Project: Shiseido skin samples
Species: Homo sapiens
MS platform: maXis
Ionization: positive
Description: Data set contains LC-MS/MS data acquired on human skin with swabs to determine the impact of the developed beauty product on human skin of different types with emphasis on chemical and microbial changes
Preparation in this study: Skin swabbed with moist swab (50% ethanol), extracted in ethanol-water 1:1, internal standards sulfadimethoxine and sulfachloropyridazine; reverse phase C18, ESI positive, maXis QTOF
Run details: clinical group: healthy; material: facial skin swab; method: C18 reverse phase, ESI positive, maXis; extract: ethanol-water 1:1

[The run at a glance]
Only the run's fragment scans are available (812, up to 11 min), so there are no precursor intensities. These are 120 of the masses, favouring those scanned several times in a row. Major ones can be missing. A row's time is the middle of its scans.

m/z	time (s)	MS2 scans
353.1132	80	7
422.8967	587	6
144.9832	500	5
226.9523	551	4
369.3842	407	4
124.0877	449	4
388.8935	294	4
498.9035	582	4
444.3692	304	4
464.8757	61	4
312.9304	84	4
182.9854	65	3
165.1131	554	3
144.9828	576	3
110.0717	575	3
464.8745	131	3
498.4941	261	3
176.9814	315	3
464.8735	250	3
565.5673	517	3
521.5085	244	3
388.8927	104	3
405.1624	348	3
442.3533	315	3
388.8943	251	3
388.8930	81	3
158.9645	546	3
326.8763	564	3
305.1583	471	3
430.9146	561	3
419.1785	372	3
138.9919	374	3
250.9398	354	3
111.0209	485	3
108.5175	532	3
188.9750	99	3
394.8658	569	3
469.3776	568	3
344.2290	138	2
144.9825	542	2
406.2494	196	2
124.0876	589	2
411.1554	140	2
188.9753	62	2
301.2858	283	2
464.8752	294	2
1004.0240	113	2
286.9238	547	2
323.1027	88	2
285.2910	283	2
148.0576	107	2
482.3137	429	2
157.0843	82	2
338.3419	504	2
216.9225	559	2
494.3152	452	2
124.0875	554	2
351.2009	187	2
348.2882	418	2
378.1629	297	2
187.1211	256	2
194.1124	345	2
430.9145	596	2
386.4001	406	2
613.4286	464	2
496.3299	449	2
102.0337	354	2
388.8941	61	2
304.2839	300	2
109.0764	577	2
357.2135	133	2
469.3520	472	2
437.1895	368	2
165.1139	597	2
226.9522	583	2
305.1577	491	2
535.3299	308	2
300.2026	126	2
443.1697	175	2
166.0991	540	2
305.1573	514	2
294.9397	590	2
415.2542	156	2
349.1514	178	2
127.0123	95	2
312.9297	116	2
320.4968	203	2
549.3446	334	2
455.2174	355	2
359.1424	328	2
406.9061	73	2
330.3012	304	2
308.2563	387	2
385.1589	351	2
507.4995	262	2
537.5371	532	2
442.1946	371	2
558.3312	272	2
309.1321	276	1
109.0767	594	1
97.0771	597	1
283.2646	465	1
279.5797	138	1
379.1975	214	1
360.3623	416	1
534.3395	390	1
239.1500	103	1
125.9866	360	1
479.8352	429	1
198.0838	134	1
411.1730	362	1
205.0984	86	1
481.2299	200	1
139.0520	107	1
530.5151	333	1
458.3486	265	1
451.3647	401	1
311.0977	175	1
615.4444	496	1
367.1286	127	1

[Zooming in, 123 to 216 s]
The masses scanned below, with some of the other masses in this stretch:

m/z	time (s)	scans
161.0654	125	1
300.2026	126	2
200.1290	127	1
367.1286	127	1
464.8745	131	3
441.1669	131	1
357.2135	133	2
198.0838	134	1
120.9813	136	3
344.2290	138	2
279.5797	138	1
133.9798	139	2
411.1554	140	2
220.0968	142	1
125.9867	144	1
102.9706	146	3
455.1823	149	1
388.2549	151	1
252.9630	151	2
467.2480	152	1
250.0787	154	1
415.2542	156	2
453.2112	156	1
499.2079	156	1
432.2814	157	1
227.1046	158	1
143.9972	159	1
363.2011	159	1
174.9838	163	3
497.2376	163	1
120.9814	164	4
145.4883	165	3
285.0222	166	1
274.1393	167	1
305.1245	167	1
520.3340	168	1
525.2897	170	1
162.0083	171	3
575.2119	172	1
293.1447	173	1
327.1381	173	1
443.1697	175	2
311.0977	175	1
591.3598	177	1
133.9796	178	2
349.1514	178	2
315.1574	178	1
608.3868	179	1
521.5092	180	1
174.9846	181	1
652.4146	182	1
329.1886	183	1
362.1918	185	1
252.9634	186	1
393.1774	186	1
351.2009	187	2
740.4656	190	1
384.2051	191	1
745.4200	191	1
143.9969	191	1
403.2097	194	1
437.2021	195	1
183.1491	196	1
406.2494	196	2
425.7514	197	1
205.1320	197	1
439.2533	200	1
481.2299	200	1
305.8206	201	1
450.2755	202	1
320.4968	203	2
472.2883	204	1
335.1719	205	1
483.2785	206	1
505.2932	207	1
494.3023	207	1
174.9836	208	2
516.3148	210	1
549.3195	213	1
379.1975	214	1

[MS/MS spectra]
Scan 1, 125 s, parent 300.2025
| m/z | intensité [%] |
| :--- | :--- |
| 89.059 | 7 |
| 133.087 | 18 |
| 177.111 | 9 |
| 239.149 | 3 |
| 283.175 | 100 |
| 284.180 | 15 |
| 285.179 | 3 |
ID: C12H26O7, seen as [M+NH4]+; assigned to Hexaethylene glycol, OCCOCCOCCOCCOCCOCCO. Estimated probability 0.96. Likely class: Organooxygen compounds.
Peak assignments: m/z 283.175 C12H27O7+ (NH3 lost) | m/z 133.087 C6H13O3+ from *CCOCCOCCO | m/z 89.059 C4H9O2+ from *CCOCCO
Possible structures for C12H26O7 [M+NH4]+ (probability): Hexaethylene glycol, OCCOCCOCCOCCOCCOCCO 0.96 | other 0.04

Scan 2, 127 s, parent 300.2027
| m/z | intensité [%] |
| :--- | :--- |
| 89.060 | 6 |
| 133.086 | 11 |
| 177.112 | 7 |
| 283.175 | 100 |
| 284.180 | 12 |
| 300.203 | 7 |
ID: C12H26O7, seen as [M+NH4]+; assigned to Hexaethylene glycol, OCCOCCOCCOCCOCCOCCO. Estimated probability 0.96.
Peak assignments: m/z 300.203 precursor | m/z 283.175 C12H27O7+ (NH3 lost) | m/z 133.086 C6H13O3+ from *CCOCCOCCO | m/z 89.060 C4H9O2+ from *CCOCCO
Possible structures for C12H26O7 [M+NH4]+ (probability): Hexaethylene glycol, OCCOCCOCCOCCOCCOCCO 0.96 | other 0.04

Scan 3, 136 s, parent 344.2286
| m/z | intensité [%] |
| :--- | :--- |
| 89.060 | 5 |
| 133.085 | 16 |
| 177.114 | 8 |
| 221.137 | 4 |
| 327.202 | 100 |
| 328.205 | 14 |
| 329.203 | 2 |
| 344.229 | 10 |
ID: C14H30O8, seen as [M+NH4]+; assigned to heptaethylene glycol, OCCOCCOCCOCCOCCOCCOCCO. Estimated probability 0.97. Likely class: Organooxygen compounds.
Peak assignments: m/z 344.229 precursor | m/z 327.202 C14H31O8+ (NH3 lost) | m/z 177.114 C8H17O4+ from *CCOCCOCCOCCO | m/z 133.085 C6H13O3+ from *CCOCCOCCO | m/z 89.060 C4H9O2+ from *CCOCCO
Possible structures for C14H30O8 [M+NH4]+ (probability): heptaethylene glycol, OCCOCCOCCOCCOCCOCCOCCO 0.97 | other 0.03

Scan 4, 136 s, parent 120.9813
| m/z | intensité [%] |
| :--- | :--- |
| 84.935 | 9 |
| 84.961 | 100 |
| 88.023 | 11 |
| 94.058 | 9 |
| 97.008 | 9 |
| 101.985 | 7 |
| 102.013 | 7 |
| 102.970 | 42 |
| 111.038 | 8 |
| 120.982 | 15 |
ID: Likely inorganic or metal-containing ion. This scan alone may not settle the call. Estimated probability 0.67.

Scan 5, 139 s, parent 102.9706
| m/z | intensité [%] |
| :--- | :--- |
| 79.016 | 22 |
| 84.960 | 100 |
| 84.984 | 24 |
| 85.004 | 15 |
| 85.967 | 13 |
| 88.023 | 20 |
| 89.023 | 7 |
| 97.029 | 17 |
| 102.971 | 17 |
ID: Likely inorganic or metal-containing ion. This scan alone may not settle the call. Estimated probability 0.72.

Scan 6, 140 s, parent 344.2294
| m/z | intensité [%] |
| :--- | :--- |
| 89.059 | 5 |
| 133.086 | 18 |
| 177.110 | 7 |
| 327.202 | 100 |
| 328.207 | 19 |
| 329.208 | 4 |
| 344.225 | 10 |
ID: C14H30O8, seen as [M+NH4]+; assigned to heptaethylene glycol, OCCOCCOCCOCCOCCOCCOCCO. Estimated probability 0.96.
Peak assignments: m/z 344.225 precursor | m/z 327.202 C14H31O8+ (NH3 lost) | m/z 133.086 C6H13O3+ from *CCOCCOCCO | m/z 89.059 C4H9O2+ from *CCOCCO
Possible structures for C14H30O8 [M+NH4]+ (probability): heptaethylene glycol, OCCOCCOCCOCCOCCOCCOCCO 0.96 | other 0.04

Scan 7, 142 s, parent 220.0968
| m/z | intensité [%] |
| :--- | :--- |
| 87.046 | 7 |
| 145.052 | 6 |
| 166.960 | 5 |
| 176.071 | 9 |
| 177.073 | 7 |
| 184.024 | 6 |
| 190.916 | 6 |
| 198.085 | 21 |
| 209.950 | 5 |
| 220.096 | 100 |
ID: Ion formula probably C12H14NO3+. This scan alone may not settle the call.

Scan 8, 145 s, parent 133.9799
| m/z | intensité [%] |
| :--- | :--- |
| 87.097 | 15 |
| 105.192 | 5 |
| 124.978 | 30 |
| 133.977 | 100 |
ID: Likely inorganic or metal-containing ion. This scan alone may not settle the call. Estimated probability 0.78.

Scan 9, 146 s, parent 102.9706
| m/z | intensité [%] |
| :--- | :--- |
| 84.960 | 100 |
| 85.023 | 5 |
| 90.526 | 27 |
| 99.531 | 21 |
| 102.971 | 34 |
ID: Likely inorganic or metal-containing ion. This scan alone may not settle the call. Estimated probability 0.78.

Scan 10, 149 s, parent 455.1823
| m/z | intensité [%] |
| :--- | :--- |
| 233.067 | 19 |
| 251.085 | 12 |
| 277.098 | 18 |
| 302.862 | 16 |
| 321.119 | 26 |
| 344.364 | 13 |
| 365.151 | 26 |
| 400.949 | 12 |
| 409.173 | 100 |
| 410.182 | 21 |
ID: Mass differences fit CH2O2 to 409.173. Candidate ion formulas, none certain: C24H27N2O7+, score 0.50. Top candidate: [M+H]+ of C24H26N2O7. If C24H27N2O7+: assigned ions: 409.173 C23H25N2O5+, 365.151 C21H21N2O4+, 277.098 C17H13N2O2+, 251.085 C8H15N2O7+, 233.067 C9H13O7+. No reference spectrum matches.

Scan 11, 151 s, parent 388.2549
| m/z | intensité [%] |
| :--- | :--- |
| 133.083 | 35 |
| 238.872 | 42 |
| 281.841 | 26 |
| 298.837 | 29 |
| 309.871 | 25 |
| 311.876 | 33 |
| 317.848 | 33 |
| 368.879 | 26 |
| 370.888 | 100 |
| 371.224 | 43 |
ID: Ion formula probably C16H38NO9+. This scan alone may not settle the call. Much of the strong signal is not assigned to this ion.

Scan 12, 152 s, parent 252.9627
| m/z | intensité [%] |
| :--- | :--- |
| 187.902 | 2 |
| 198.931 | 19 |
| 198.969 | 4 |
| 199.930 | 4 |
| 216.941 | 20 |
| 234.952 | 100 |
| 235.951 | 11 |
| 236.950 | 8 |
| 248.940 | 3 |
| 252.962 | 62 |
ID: Likely inorganic or metal-containing ion. Estimated probability 0.80.

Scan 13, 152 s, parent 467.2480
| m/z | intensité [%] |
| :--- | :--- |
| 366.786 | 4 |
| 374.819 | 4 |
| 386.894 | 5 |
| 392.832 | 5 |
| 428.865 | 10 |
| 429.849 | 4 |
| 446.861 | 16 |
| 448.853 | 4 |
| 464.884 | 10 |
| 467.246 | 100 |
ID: Ion formula probably C19H40NaO11+. This ion alone may not settle the call.

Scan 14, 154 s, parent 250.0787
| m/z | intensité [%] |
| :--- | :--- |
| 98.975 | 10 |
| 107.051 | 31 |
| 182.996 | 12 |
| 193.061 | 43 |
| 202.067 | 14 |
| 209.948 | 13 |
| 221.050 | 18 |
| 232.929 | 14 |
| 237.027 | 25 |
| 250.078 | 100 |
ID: No confident formula. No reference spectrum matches.

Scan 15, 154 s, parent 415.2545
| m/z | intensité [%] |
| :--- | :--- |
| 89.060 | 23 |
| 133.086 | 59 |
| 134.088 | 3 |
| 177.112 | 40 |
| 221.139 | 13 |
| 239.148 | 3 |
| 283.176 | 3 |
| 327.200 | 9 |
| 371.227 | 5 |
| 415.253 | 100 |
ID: [M+H]+ of Nonaethylene glycol (C18H38O10); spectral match. C(COCCO)OCCOCCOCCOCCOCCOCCOCCO Regioisomers cannot be ruled out by MS2.
Peak assignments: m/z 415.253 precursor | m/z 371.227 C16H35O9+ (C2H4O lost) | m/z 327.200 C14H31O8+ from *OCCOCCOCCOCCOCCOCCOCCO | m/z 283.176 C12H27O7+ from *OCCOCCOCCOCCOCCOCCO | m/z 239.148 C10H23O6+ from *OCCOCCOCCOCCOCCO | m/z 221.139 C10H21O5+ from *CCOCCOCCOCCOCCO | m/z 177.112 C8H17O4+ from *CCOCCOCCOCCO | m/z 133.086 C6H13O3+ from *CCOCCOCCO | m/z 89.060 C4H9O2+ from *CCOCCO

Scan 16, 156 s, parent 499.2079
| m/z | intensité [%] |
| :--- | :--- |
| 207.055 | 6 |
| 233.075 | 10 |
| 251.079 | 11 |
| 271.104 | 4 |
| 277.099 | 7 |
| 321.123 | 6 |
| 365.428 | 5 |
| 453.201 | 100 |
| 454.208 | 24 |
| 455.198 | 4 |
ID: Mass differences fit CH2O2 to 453.201. Candidate ion formulas, none certain: C26H31N2O8+, score 0.59. Top candidate: [M+H]+ of C26H30N2O8. If C26H31N2O8+: fragment formulas: 453.201 C25H29N2O6+, 321.123 C19H17N2O3+, 277.099 C17H13N2O2+, 233.075 C8H13N2O6+, 207.055 C13H7N2O+. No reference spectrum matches.

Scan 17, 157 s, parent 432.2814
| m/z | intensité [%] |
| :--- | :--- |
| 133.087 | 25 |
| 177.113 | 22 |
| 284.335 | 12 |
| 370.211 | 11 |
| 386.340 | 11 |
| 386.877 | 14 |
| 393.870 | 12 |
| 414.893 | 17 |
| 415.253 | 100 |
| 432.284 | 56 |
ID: Appears at about the same time as scan 15, and together they fit one molecule, C18H38O10, as [M+H]+ there and [M+NH4]+ here. Likely Nonaethylene glycol, OCCOCCOCCOCCOCCOCCOCCOCCOCCO (C18H38O10, [M+NH4]+). This scan alone may not settle the call. Estimated probability 0.81.
Peak assignments: m/z 432.284 precursor | m/z 415.253 C18H39O10+ (NH3 lost) | m/z 370.211 C15H32NO9+ | m/z 177.113 C8H17O4+ from *CCOCCOCCOCCO | m/z 133.087 C6H13O3+ from *CCOCCOCCO
Possible structures for C18H38O10 [M+NH4]+ (probability): Nonaethylene glycol, OCCOCCOCCOCCOCCOCCOCCOCCOCCO 0.81 | other 0.19

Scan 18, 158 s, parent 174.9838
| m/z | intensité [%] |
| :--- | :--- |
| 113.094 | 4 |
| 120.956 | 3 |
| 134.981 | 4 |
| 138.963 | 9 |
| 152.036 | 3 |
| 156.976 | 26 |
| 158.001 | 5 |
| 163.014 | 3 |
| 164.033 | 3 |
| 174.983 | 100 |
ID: Likely inorganic or metal-containing ion. Estimated probability 0.80.

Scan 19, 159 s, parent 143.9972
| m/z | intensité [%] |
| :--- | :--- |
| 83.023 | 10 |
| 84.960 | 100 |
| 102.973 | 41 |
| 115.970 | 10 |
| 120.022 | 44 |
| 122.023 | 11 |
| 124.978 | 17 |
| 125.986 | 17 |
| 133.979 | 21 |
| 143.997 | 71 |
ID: Likely inorganic or metal-containing ion. This scan alone may not settle the call. Estimated probability 0.77.

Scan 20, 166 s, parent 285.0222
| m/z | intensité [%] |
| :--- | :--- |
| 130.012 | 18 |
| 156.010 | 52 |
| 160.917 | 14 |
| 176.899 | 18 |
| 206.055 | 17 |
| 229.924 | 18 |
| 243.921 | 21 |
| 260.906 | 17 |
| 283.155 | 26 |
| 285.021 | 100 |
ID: [M+H]+ of C10H9ClN4O2S: Sulfachloropyridazine, Nc1ccc(S(=O)(=O)Nc2ccc(Cl)nn2)cc1, or an isomer much like it.

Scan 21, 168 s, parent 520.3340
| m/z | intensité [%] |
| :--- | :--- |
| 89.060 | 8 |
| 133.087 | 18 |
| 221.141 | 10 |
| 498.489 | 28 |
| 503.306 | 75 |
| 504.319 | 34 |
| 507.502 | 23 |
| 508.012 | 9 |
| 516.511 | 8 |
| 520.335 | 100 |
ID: [M+NH4]+ of C22H46O12; best candidate, uncertain: undecaethylene glycol, OCCOCCOCCOCCOCCOCCOCCOCCOCCOCCOCCO. This scan alone may not settle the call. Estimated probability 0.56.
Peak assignments: m/z 520.335 precursor | m/z 503.306 C22H47O12+ (NH3 lost) | m/z 133.087 C6H13O3+ | m/z 89.060 C4H9O2+
Possible structures for C22H46O12 [M+NH4]+ (probability): undecaethylene glycol, OCCOCCOCCOCCOCCOCCOCCOCCOCCOCCOCCO 0.56 | other 0.44

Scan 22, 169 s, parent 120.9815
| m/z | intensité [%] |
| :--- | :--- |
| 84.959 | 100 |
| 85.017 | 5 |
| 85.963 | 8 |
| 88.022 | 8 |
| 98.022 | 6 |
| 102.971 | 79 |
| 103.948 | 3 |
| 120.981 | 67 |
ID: Likely inorganic or metal-containing ion. This scan alone may not settle the call. Estimated probability 0.75.

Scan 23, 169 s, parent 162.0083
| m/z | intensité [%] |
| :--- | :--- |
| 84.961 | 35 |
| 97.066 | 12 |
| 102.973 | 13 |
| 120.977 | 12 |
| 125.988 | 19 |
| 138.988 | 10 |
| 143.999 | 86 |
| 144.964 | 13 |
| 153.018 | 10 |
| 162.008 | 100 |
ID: Likely inorganic or metal-containing ion. Estimated probability 0.80.

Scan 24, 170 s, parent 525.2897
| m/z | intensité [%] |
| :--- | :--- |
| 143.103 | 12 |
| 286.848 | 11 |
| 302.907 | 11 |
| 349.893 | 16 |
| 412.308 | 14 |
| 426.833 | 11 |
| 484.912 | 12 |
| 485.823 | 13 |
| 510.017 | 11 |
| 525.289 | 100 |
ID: Elutes with scan 21, and together they fit one molecule, C22H46O12, as [M+NH4]+ there and [M+Na]+ here. That would make the ion C22H46NaO12+.

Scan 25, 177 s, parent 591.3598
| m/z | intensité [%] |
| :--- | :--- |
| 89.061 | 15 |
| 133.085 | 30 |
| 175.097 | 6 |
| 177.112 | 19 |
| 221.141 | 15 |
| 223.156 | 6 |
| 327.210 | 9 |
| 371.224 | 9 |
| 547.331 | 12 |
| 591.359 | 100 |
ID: Likely HO-PEG13-OH, OCCOCCOCCOCCOCCOCCOCCOCCOCCOCCOCCOCCOCCO (C26H54O14, [M+H]+). Estimated probability 0.85.
Peak assignments: m/z 591.359 precursor | m/z 547.331 C24H51O13+ (C2H4O lost) | m/z 371.224 C16H35O9+ from *OCCOCCOCCOCCOCCOCCOCCOCCO | m/z 223.156 C10H23O5+ from *CCOCCOCCOCCOCCO | m/z 221.141 C10H21O5+ from *CCOCCOCCOCCOCCO | m/z 177.112 C8H17O4+ from *CCOCCOCCOCCO | m/z 175.097 C8H15O4+ | m/z 133.085 C6H13O3+ from *CCOCCOCCO | m/z 89.061 C4H9O2+ from *CCOCCO
Possible structures for C26H54O14 [M+H]+ (probability): HO-PEG13-OH, OCCOCCOCCOCCOCCOCCOCCOCCOCCOCCOCCOCCOCCO 0.85 | other 0.15

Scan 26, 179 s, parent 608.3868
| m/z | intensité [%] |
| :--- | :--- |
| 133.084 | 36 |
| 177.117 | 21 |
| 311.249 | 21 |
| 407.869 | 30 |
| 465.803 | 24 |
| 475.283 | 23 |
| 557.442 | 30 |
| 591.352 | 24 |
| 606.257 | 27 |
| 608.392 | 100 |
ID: Appears at about the same time as scan 25, and together they fit one molecule, C26H54O14, as [M+H]+ there and [M+NH4]+ here. That would make the ion C26H58NO14+.

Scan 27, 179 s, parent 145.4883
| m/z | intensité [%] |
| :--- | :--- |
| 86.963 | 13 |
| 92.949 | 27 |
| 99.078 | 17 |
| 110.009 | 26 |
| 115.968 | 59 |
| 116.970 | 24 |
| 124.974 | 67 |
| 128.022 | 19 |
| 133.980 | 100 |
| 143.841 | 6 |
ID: Likely inorganic or metal-containing ion. This scan alone may not settle the call. Estimated probability 0.69.

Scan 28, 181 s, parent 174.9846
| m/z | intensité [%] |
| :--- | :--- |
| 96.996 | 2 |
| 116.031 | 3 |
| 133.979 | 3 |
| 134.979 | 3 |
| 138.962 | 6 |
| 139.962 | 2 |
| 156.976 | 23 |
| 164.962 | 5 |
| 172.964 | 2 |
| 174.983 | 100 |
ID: Likely inorganic or metal-containing ion. This scan alone may not settle the call. Estimated probability 0.73.

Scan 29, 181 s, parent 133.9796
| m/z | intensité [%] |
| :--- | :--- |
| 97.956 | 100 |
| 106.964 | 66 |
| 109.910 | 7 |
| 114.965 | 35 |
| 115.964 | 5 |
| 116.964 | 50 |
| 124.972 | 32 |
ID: Likely inorganic or metal-containing ion. Estimated probability 0.80.

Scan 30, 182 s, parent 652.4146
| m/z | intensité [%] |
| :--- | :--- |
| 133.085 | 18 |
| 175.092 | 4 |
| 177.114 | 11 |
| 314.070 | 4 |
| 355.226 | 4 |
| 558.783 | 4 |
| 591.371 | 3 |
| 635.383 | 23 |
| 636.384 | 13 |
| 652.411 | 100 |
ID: Ion formula probably C28H62NO15+. Estimated probability 0.80. Likely class: Organooxygen compounds.
Peak assignments: m/z 652.411 precursor | m/z 636.384 C27H58NO15+ (CH4 lost) | m/z 635.383 C28H59O15+ (NH3 lost) | m/z 355.226 C23H31O3+ | m/z 177.114 C8H17O4+ | m/z 133.085 C6H13O3+

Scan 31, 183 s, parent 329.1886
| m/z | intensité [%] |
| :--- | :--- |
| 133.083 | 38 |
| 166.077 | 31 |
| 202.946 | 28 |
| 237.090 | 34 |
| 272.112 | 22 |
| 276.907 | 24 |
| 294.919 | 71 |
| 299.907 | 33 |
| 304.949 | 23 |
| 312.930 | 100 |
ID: Ion formula probably C19H25N2O3+. This scan alone may not settle the call. Much of the strong signal is not assigned to this ion.

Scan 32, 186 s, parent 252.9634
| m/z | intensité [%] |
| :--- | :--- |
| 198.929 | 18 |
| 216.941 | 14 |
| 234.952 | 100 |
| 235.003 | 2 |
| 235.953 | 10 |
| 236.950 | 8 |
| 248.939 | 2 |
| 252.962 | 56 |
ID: Likely inorganic or metal-containing ion. Estimated probability 0.80.

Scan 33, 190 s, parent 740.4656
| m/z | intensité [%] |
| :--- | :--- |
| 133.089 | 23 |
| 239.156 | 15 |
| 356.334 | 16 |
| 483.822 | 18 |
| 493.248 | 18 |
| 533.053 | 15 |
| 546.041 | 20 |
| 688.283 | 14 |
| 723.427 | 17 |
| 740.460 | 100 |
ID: Ion formula probably C32H70NO17+. This scan alone may not settle the call.

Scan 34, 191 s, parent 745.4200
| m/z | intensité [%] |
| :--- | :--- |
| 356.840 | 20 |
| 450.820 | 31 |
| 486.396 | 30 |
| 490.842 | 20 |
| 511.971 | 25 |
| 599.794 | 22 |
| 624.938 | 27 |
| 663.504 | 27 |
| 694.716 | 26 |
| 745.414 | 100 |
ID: Ion formula probably C32H66NaO17+. This ion alone may not settle the call. Much of the strong signal is not assigned to this ion.

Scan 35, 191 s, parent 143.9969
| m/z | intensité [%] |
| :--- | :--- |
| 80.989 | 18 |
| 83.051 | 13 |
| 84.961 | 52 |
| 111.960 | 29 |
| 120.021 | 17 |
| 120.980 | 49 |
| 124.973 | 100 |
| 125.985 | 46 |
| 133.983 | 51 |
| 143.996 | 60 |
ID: Likely inorganic or metal-containing ion. Estimated probability 0.80.

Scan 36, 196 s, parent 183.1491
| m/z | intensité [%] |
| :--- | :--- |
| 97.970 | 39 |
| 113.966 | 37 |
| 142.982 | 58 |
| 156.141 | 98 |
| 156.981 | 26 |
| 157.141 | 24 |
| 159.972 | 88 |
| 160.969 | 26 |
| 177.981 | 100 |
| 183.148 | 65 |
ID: The ion is C10H19N2O+. This scan alone may not settle the call. Much of the strong signal is not assigned to this ion.

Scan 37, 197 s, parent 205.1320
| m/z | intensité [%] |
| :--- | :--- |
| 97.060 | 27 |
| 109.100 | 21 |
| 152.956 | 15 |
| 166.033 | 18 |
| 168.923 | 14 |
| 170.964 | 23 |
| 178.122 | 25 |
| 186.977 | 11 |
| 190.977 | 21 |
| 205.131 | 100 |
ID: The ion is C10H18N2NaO+. This scan alone may not settle the call.

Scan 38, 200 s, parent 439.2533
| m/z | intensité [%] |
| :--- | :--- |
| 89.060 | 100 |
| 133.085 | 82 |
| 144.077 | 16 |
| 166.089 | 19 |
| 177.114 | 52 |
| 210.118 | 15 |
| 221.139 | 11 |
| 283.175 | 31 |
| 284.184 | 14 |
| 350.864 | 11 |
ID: No confident formula. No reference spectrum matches.

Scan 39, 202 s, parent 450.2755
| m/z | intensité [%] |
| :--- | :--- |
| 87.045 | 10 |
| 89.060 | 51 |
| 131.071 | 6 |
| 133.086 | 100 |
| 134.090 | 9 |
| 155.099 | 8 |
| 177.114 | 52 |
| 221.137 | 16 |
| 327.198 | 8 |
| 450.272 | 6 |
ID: No confident formula. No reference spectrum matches.

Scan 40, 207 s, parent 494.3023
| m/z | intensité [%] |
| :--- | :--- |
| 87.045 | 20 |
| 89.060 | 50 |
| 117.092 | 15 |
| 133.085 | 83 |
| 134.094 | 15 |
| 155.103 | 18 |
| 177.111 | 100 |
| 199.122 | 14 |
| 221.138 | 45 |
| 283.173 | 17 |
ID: No confident formula. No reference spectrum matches.

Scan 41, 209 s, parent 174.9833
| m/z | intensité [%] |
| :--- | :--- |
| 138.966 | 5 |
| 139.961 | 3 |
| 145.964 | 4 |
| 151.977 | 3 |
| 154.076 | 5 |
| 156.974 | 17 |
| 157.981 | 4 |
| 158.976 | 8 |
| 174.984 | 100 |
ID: Likely inorganic or metal-containing ion. This scan alone may not settle the call. Estimated probability 0.75.

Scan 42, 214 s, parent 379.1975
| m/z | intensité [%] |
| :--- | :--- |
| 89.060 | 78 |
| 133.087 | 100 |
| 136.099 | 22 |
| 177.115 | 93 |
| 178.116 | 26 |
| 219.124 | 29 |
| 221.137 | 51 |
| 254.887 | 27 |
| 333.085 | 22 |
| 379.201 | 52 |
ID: No confident formula. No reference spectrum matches.

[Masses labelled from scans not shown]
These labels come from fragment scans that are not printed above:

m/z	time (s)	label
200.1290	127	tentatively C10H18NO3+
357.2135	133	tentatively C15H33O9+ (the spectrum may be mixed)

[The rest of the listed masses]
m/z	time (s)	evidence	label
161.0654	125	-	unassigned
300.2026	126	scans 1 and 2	Hexaethylene glycol, C12H26O7 [M+NH4]+, usually a lab contaminant
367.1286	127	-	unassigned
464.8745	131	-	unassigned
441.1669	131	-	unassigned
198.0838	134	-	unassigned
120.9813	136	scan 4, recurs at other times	probably an inorganic or metal-containing ion (perhaps background, or a peak's tail)
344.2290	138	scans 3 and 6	heptaethylene glycol, C14H30O8 [M+NH4]+, usually a lab contaminant
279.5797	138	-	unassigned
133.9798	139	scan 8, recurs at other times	probably an inorganic or metal-containing ion (perhaps background, or a peak's tail)
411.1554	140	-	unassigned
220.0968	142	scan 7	tentatively C12H14NO3+
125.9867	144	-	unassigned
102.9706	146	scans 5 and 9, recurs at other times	probably an inorganic or metal-containing ion (perhaps background, or a peak's tail)
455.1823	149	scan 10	unassigned
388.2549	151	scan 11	tentatively C16H38NO9+ (the spectrum may be mixed)
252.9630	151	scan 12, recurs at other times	probably an inorganic or metal-containing ion (perhaps background, or a peak's tail)
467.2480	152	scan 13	tentatively C19H40NaO11+
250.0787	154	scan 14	unassigned
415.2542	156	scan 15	putatively Nonaethylene glycol, C18H38O10 [M+H]+, usually a lab contaminant
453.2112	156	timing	probably [M+K]+ of the molecule that gives 415.2542 (putatively Nonaethylene glycol), usually a lab contaminant
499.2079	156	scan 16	unassigned
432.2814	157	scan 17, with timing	probably [M+NH4]+ of the molecule that gives 415.2542 (putatively Nonaethylene glycol), usually a lab contaminant
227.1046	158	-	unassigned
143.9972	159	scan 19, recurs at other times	probably an inorganic or metal-containing ion (perhaps background, or a peak's tail)
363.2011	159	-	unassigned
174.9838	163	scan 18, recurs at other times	probably an inorganic or metal-containing ion (perhaps background, or a peak's tail)
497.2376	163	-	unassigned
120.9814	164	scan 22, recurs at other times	probably an inorganic or metal-containing ion (perhaps background, or a peak's tail)
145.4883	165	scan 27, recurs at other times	probably an inorganic or metal-containing ion (perhaps background, or a peak's tail)
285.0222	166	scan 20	likely Sulfachloropyridazine or an isomer, C10H9ClN4O2S [M+H]+, often an added standard
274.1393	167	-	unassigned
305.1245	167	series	probably an ethoxylated polymer, one of a series with steps of C2H4O
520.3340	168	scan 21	tentatively undecaethylene glycol, C22H46O12 [M+NH4]+, usually a lab contaminant
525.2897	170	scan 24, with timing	probably [M+Na]+ of the molecule that gives 520.3340 (tentatively undecaethylene glycol), usually a lab contaminant
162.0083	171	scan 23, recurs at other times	probably an inorganic or metal-containing ion (perhaps background, or a peak's tail)
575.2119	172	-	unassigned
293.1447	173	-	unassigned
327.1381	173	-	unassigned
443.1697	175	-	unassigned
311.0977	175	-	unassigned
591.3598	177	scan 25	likely HO-PEG13-OH, C26H54O14 [M+H]+, usually a lab contaminant
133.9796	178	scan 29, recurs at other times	probably an inorganic or metal-containing ion (perhaps background, or a peak's tail)
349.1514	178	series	probably an ethoxylated polymer, one of a series with steps of C2H4O
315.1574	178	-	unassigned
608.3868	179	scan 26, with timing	probably [M+NH4]+ of the molecule that gives 591.3598 (likely HO-PEG13-OH), usually a lab contaminant
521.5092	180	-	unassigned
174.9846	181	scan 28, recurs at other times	probably an inorganic or metal-containing ion (perhaps background, or a peak's tail)
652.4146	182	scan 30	tentatively C28H62NO15+
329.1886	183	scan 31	tentatively C19H25N2O3+ (the spectrum may be mixed)
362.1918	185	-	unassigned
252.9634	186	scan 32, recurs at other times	probably an inorganic or metal-containing ion (perhaps background, or a peak's tail)
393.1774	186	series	probably an ethoxylated polymer, one of a series with steps of C2H4O
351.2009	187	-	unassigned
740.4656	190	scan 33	tentatively C32H70NO17+
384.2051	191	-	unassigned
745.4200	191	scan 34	tentatively C32H66NaO17+ (the spectrum may be mixed)
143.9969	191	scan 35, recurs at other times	probably an inorganic or metal-containing ion (perhaps background, or a peak's tail)
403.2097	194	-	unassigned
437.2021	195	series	probably an ethoxylated polymer, one of a series with steps of C2H4O
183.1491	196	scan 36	probably C10H19N2O+ (the spectrum may be mixed)
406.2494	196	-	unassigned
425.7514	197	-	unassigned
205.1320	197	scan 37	probably C10H18N2NaO+
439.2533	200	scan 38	unassigned
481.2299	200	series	probably an ethoxylated polymer, one of a series with steps of C2H4O
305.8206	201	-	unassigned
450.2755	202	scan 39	unassigned
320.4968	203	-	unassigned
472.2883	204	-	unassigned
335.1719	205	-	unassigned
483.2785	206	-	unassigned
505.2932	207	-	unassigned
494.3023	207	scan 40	unassigned
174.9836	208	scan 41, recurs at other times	probably an inorganic or metal-containing ion (perhaps background, or a peak's tail)
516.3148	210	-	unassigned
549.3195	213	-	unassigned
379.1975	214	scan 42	unassigned

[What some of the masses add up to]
- At 156 s, 3 masses probably come from one molecule, putatively Nonaethylene glycol (C18H38O10), usually a lab contaminant: 415.2542 [M+H]+, 432.2814 [M+NH4]+ and 453.2112 [M+K]+.
- At 168 s, 2 masses probably come from one molecule, tentatively undecaethylene glycol (C22H46O12), usually a lab contaminant: 520.3340 [M+NH4]+ and 525.2897 [M+Na]+.
- At 177 s, 2 masses probably come from one molecule, likely HO-PEG13-OH (C26H54O14), usually a lab contaminant: 591.3598 [M+H]+ and 608.3868 [M+NH4]+.